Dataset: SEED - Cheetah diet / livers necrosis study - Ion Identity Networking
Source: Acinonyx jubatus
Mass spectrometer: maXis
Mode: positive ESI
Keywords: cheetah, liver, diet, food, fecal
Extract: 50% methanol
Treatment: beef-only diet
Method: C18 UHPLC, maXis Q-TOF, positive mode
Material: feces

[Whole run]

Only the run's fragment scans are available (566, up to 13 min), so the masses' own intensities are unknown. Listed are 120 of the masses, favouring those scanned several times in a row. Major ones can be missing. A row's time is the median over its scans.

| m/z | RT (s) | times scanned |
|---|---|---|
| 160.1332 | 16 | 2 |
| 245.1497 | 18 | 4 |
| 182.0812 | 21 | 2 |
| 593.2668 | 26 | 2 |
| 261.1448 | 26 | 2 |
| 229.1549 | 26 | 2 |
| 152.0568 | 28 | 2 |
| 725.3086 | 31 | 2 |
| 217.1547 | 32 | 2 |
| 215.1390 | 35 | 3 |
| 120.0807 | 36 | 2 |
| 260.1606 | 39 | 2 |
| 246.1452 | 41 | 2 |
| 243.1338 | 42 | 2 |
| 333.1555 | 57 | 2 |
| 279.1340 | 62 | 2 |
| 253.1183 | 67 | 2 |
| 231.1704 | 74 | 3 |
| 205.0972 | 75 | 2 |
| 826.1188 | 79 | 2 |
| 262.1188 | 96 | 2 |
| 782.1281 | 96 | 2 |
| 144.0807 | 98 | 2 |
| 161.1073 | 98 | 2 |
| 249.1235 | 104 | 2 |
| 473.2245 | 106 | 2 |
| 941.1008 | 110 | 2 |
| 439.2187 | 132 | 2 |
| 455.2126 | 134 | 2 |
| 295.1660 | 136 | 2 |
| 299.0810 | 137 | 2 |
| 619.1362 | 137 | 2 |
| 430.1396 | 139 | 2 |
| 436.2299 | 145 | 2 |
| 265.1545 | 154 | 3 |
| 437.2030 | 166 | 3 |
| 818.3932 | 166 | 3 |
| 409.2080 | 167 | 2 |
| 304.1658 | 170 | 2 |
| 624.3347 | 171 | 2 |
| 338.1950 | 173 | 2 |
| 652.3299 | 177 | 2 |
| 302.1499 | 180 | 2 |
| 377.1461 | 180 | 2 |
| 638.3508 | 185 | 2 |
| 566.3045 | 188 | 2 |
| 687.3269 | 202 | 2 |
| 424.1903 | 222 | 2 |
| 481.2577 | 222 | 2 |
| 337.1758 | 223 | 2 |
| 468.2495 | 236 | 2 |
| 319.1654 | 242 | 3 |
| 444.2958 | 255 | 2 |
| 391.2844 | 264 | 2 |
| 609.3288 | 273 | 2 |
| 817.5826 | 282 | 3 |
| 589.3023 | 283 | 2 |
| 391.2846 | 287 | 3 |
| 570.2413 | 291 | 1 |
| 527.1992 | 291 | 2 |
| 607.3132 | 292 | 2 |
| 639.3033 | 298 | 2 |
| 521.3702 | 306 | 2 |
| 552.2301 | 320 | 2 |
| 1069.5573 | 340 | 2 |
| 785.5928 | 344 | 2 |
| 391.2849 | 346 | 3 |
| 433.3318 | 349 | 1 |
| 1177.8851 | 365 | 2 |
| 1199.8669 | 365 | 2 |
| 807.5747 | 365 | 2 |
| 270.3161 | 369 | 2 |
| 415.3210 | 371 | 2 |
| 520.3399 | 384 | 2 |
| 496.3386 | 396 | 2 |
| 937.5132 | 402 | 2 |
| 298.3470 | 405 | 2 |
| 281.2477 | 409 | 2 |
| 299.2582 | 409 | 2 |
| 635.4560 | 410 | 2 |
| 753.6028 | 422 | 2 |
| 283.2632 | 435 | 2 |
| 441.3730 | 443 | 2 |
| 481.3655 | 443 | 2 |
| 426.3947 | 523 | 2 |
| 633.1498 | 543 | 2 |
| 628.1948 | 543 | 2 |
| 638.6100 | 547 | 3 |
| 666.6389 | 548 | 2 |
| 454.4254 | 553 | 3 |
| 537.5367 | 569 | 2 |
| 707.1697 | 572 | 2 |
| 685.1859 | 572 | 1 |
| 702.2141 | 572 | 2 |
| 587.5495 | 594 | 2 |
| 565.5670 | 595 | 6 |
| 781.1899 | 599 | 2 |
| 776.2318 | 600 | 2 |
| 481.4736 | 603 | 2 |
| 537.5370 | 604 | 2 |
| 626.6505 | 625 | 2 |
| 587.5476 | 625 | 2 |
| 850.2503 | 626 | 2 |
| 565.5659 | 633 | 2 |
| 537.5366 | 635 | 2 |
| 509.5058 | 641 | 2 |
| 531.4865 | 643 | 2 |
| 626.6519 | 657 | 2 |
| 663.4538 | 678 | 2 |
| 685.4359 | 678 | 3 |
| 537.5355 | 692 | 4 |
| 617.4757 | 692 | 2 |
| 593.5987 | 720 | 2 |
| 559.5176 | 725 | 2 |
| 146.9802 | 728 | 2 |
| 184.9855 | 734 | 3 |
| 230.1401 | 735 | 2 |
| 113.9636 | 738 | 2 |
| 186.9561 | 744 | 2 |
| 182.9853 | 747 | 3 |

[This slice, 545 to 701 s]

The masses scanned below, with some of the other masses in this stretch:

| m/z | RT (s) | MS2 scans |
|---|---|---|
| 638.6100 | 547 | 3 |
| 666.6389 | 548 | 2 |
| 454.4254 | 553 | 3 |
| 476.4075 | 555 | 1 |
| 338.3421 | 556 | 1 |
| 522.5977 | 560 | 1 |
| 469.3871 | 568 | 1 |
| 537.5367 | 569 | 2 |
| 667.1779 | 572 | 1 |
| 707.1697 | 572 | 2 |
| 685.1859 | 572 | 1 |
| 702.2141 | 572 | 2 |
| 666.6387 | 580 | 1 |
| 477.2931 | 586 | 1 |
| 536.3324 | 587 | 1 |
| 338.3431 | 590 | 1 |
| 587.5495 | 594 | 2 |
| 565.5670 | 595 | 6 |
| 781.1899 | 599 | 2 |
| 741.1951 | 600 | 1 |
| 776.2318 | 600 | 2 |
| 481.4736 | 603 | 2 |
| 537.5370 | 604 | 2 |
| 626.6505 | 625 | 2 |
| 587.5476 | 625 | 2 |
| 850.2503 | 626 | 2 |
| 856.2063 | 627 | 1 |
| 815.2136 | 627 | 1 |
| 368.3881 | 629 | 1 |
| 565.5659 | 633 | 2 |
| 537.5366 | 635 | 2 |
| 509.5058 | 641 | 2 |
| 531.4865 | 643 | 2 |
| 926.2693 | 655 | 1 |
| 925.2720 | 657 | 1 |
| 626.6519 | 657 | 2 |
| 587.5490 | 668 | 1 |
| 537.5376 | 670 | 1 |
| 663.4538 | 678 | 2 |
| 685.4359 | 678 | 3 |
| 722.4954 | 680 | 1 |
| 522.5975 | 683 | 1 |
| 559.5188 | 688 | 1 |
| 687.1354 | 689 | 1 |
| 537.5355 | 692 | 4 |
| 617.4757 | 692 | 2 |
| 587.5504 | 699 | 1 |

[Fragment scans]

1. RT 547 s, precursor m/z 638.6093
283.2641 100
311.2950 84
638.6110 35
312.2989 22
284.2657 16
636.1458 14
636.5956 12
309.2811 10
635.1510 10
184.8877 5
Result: Ion formula probably C40H80NO4+.
Peak formulas, by exact mass: 638.6110: C40H80NO4+ precursor; 311.2950: C20H39O2+; 283.2641: C18H35O2+

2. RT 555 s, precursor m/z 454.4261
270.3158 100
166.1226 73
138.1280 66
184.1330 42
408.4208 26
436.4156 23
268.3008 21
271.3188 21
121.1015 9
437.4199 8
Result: [M+H]+ of C28H55NO3; a weak lead is 10-(octadecylamino)-10-oxodecanoic acid, CCCCCCCCCCCCCCCCCCNC(=O)CCCCCCCCC(=O)O or something close to it.
Peak formulas, by exact mass: 436.4156: C28H54NO2+ (loss of H2O); 408.4208: C27H54NO+ (loss of CH2O2); 270.3158: C18H40N+ (loss of C10H16O3); 268.3008: C18H38N+ (loss of C10H18O3); 184.1330: C10H18NO2+; 166.1226: C10H16NO+; 138.1280: C9H16N+; 121.1015: C9H13+

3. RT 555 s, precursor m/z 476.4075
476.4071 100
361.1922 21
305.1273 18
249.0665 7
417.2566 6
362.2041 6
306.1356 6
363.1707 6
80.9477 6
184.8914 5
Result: Elutes with scan 2, and together they fit one molecule, C28H55NO3, as [M+H]+ there and [M+Na]+ here. That would make the ion C28H55NNaO3+.

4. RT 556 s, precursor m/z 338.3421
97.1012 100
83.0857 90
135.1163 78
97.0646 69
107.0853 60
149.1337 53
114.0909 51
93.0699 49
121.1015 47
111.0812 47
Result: Likely formula C22H43NO ([M+H]+, ion C22H44NO+).
Peak formulas, by exact mass: 135.1163: C10H15+; 121.1015: C9H13+; 114.0909: C6H12NO+; 111.0812: C7H11O+; 107.0853: C8H11+; 97.1012: C7H13+; 97.0646: C6H9O+; 93.0699: C7H9+; 83.0857: C6H11+

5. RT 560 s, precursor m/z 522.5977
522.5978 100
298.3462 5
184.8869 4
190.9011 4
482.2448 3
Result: The ion is C36H76N+.

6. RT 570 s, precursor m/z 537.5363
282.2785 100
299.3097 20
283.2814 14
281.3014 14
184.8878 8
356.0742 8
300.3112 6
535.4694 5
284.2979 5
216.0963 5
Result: [M+H]+ of C34H68N2O2; a weak lead is N-[2-(hexadecanoylamino)ethyl]hexadecanamide, CCCCCCCCCCCCCCCC(=O)NCCNC(=O)CCCCCCCCCCCCCCC or something close to it. This scan alone may not settle the call.
Peak formulas, by exact mass: 282.2785: C18H36NO+

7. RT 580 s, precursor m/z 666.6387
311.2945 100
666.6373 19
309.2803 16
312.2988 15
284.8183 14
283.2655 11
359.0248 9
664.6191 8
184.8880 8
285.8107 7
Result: Reads as siloxane background ion. This scan alone may not settle the call.

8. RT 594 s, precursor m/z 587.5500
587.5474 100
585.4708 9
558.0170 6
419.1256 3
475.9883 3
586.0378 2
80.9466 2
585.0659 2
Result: The ion is C36H72N2NaO2+. Another ion of the same compound would help confirm this.

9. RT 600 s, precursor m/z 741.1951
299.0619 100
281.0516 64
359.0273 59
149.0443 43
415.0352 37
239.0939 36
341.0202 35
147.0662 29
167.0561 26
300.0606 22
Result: Small ions: 167.0561 C6H7N4O2+, 149.0443 C5H9O5+, 147.0662 C7H7N4+. No formula scored well. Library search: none.

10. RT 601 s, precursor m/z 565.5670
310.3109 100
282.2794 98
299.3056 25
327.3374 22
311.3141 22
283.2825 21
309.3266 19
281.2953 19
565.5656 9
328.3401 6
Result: [M+H]+ of C36H72N2O2; probably N-[2-(hexadecanoylamino)ethyl]octadecanamide, CCCCCCCCCCCCCCCCCC(=O)NCCNC(=O)CCCCCCCCCCCCCCC or a near isomer.
Peak formulas, by exact mass: 565.5656: C36H73N2O2+ precursor; 327.3374: C20H43N2O+; 310.3109: C20H40NO+; 309.3266: C20H41N2+; 299.3056: C18H39N2O+; 282.2794: C18H36NO+; 281.2953: C18H37N2+

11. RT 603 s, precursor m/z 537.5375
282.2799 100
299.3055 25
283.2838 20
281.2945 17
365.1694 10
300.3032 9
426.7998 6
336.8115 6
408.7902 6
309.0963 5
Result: [M+H]+ of C34H68N2O2; a weak lead is N-[2-(hexadecanoylamino)ethyl]hexadecanamide, CCCCCCCCCCCCCCCC(=O)NCCNC(=O)CCCCCCCCCCCCCCC or something close to it. This scan alone may not settle the call.
Peak formulas, by exact mass: 299.3055: C18H39N2O+; 282.2799: C18H36NO+; 281.2945: C18H37N2+

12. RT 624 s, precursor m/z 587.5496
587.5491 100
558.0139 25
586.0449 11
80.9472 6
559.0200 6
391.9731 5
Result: The ion is C36H72N2NaO2+. Another ion of the same compound would help confirm this.

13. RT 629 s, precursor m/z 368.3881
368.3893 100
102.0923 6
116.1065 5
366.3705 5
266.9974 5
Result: Ion formula probably C24H50NO+. This scan alone may not settle the call.
Peak formulas, by exact mass: 368.3893: C24H50NO+ precursor; 116.1065: C6H14NO+; 102.0923: C5H12NO+
Chance of each structure: N-hexyloctadecanamide, CCCCCCCCCCCCCCCCCC(=O)NCCCCCC as [M+H]+ 0.07; 4-methyl-N-octadecylpentanamide, CCCCCCCCCCCCCCCCCCNC(=O)CCC(C)C as [M+H]+ 0.04; 4-ethyl-4-octadecylmorpholin-4-ium, CCCCCCCCCCCCCCCCCC[N+]1(CC)CCOCC1 as [M]+ 0.03; other 0.86

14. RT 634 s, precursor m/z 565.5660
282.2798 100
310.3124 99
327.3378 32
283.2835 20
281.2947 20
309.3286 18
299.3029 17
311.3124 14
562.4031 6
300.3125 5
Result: Ion formula probably C36H73N2O2+. This spectrum alone may not be enough to confirm it.

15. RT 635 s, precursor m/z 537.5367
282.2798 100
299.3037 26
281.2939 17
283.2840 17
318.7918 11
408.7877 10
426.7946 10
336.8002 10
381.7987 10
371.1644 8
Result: [M+H]+ of C34H68N2O2; a weak lead is N-[2-(hexadecanoylamino)ethyl]hexadecanamide, CCCCCCCCCCCCCCCC(=O)NCCNC(=O)CCCCCCCCCCCCCCC or something close to it.
Peak formulas, by exact mass: 282.2798: C18H36NO+

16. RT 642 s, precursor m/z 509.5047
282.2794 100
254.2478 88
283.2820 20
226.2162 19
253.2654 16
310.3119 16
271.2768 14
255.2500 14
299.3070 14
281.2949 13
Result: [M+H]+ of C32H64N2O2; a weak lead is N-[2-(tetradecanoylamino)ethyl]hexadecanamide, CCCCCCCCCCCCCCCC(=O)NCCNC(=O)CCCCCCCCCCCCC or something close to it.
Peak formulas, by exact mass: 282.2794: C18H36NO+; 281.2949: C18H37N2+; 254.2478: C16H32NO+; 226.2162: C14H28NO+

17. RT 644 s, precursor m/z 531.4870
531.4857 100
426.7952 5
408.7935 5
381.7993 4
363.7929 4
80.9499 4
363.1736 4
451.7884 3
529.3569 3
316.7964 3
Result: Appears at about the same time as scan 16, and the two masses fit one molecule, C32H64N2O2, as [M+H]+ there and [M+Na]+ here. The ion is then C32H64N2NaO2+.

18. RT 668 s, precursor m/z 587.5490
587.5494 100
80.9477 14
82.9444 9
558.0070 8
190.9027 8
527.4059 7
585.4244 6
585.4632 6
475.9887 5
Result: Reads as inorganic or metal-containing ion. This scan alone may not settle the call.

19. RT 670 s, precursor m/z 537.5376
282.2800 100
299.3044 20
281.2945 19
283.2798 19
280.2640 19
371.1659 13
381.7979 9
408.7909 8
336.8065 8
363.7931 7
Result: [M+H]+ of C34H68N2O2; a weak lead is N-[2-(hexadecanoylamino)ethyl]hexadecanamide, CCCCCCCCCCCCCCCC(=O)NCCNC(=O)CCCCCCCCCCCCCCC or something close to it.
Peak formulas, by exact mass: 282.2800: C18H36NO+; 281.2945: C18H37N2+; 280.2640: C18H34NO+

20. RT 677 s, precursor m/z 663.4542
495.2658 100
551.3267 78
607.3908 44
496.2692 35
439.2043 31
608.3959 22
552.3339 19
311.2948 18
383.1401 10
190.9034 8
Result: [M+H]+, C42H63O4P, CC(C)(C)c1ccc(OP(=O)(Oc2ccc(C(C)(C)C)cc2C(C)(C)C)Oc2ccc(C(C)(C)C)cc2C(C)(C)C)c(C(C)(C)C)c1, Tris(2,4-di-tert-butylphenyl)phosphate [level 2].
Peak formulas, by exact mass: 607.3908: C38H56O4P+ (loss of C4H8); 551.3267: C34H48O4P+ (loss of C8H16); 495.2658: C30H40O4P+ (loss of C12H24); 439.2043: C26H32O4P+; 383.1401: C22H24O4P+

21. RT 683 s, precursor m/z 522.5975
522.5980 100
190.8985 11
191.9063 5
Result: Ion formula probably C36H76N+. This scan alone may not settle the call.

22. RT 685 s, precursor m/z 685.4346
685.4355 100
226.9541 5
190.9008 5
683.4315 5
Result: Elutes with scan 20, and the two masses fit one molecule, C42H63O4P, as [M+H]+ there and [M+Na]+ here. So this ion is probably C42H63NaO4P+.

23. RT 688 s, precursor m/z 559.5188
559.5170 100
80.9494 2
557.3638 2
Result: Reads as inorganic or metal-containing ion. This scan alone may not settle the call.

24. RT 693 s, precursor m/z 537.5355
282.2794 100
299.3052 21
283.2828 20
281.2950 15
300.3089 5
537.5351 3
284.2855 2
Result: [M+H]+ of C34H68N2O2; a weak lead is N-[2-(hexadecanoylamino)ethyl]hexadecanamide, CCCCCCCCCCCCCCCC(=O)NCCNC(=O)CCCCCCCCCCCCCCC or something close to it.
Peak formulas, by exact mass: 537.5351: C34H69N2O2+ precursor; 299.3052: C18H39N2O+; 282.2794: C18H36NO+; 281.2950: C18H37N2+

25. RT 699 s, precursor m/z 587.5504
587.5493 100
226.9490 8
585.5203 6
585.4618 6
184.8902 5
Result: Reads as inorganic or metal-containing ion.

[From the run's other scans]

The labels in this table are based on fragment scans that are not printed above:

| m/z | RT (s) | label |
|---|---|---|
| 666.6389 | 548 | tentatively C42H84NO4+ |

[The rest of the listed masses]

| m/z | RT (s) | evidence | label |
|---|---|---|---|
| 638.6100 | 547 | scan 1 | tentatively C40H80NO4+ |
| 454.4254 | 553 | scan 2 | tentatively 10-(octadecylamino)-10-oxodecanoic acid or an isomer, C28H55NO3 [M+H]+, usually a lab contaminant |
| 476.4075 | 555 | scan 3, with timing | probably [M+Na]+ of the molecule that gives 454.4254 (tentatively 10-(octadecylamino)-10-oxodecanoic acid or an isomer), usually a lab contaminant |
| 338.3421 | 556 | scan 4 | probably C22H43NO [M+H]+ |
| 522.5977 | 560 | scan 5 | probably C36H76N+ |
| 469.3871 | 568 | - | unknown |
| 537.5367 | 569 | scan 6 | tentatively N-[2-(hexadecanoylamino)ethyl]hexadecanamide or an isomer, C34H68N2O2 [M+H]+, usually a lab contaminant |
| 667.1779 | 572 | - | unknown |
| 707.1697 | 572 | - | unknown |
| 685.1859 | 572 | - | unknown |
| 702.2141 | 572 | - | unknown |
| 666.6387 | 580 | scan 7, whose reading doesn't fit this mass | unknown |
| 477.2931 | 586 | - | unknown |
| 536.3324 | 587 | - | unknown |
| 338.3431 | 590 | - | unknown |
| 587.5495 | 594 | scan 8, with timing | probably [M+Na]+ of the molecule that gives 565.5670 (likely N-[2-(hexadecanoylamino)ethyl]octadecanamide or an isomer), usually a lab contaminant |
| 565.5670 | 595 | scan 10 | likely N-[2-(hexadecanoylamino)ethyl]octadecanamide or an isomer, C36H72N2O2 [M+H]+, usually a lab contaminant |
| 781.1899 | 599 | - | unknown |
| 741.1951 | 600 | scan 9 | unknown |
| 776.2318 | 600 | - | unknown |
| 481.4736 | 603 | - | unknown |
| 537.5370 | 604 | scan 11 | tentatively N-[2-(hexadecanoylamino)ethyl]hexadecanamide or an isomer, C34H68N2O2 [M+H]+, usually a lab contaminant |
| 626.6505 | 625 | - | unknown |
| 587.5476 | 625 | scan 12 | probably C36H72N2NaO2+ |
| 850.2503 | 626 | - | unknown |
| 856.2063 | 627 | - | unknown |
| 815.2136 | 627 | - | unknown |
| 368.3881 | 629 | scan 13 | tentatively C24H50NO+ |
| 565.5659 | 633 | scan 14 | tentatively C36H73N2O2+ |
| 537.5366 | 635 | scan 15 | tentatively N-[2-(hexadecanoylamino)ethyl]hexadecanamide or an isomer, C34H68N2O2 [M+H]+, usually a lab contaminant |
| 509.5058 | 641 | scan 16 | tentatively N-[2-(tetradecanoylamino)ethyl]hexadecanamide or an isomer, C32H64N2O2 [M+H]+, usually a lab contaminant |
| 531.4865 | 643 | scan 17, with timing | probably [M+Na]+ of the molecule that gives 509.5058 (C32H64N2O2), usually a lab contaminant |
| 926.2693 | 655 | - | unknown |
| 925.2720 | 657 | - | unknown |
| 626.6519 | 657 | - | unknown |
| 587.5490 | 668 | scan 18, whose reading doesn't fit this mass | unknown |
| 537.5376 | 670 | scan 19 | tentatively N-[2-(hexadecanoylamino)ethyl]hexadecanamide or an isomer, C34H68N2O2 [M+H]+, usually a lab contaminant |
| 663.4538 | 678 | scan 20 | putatively Tris(2,4-di-tert-butylphenyl)phosphate, C42H63O4P [M+H]+, usually a lab contaminant |
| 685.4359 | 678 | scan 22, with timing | probably [M+Na]+ of the molecule that gives 663.4538 (putatively Tris(2,4-di-tert-butylphenyl)phosphate), usually a lab contaminant |
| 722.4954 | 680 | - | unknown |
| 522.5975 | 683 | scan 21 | tentatively C36H76N+ |
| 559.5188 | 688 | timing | probably [M+Na]+ of the molecule that gives 537.5355 (tentatively N-[2-(hexadecanoylamino)ethyl]hexadecanamide or an isomer), usually a lab contaminant |
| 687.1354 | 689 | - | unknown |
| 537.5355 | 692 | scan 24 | tentatively N-[2-(hexadecanoylamino)ethyl]hexadecanamide or an isomer, C34H68N2O2 [M+H]+, usually a lab contaminant |
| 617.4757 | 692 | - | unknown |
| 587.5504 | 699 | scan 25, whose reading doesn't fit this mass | unknown |

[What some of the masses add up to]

- At 553 s, 2 masses probably come from one molecule, tentatively 10-(octadecylamino)-10-oxodecanoic acid or an isomer (C28H55NO3), usually a lab contaminant: 454.4254 [M+H]+ and 476.4075 [M+Na]+.
- At 595 s, 2 masses probably come from one molecule, likely N-[2-(hexadecanoylamino)ethyl]octadecanamide or an isomer (C36H72N2O2), usually a lab contaminant: 565.5670 [M+H]+ and 587.5495 [M+Na]+.
- At 641 s, 2 masses probably come from one molecule, tentatively N-[2-(tetradecanoylamino)ethyl]hexadecanamide or an isomer (C32H64N2O2), usually a lab contaminant: 509.5058 [M+H]+ and 531.4865 [M+Na]+.
- At 678 s, 2 masses probably come from one molecule, putatively Tris(2,4-di-tert-butylphenyl)phosphate (C42H63O4P), usually a lab contaminant: 663.4538 [M+H]+ and 685.4359 [M+Na]+.
- At 692 s, 2 masses probably come from one molecule, tentatively N-[2-(hexadecanoylamino)ethyl]hexadecanamide or an isomer (C34H68N2O2), usually a lab contaminant: 537.5355 [M+H]+ and 559.5188 [M+Na]+.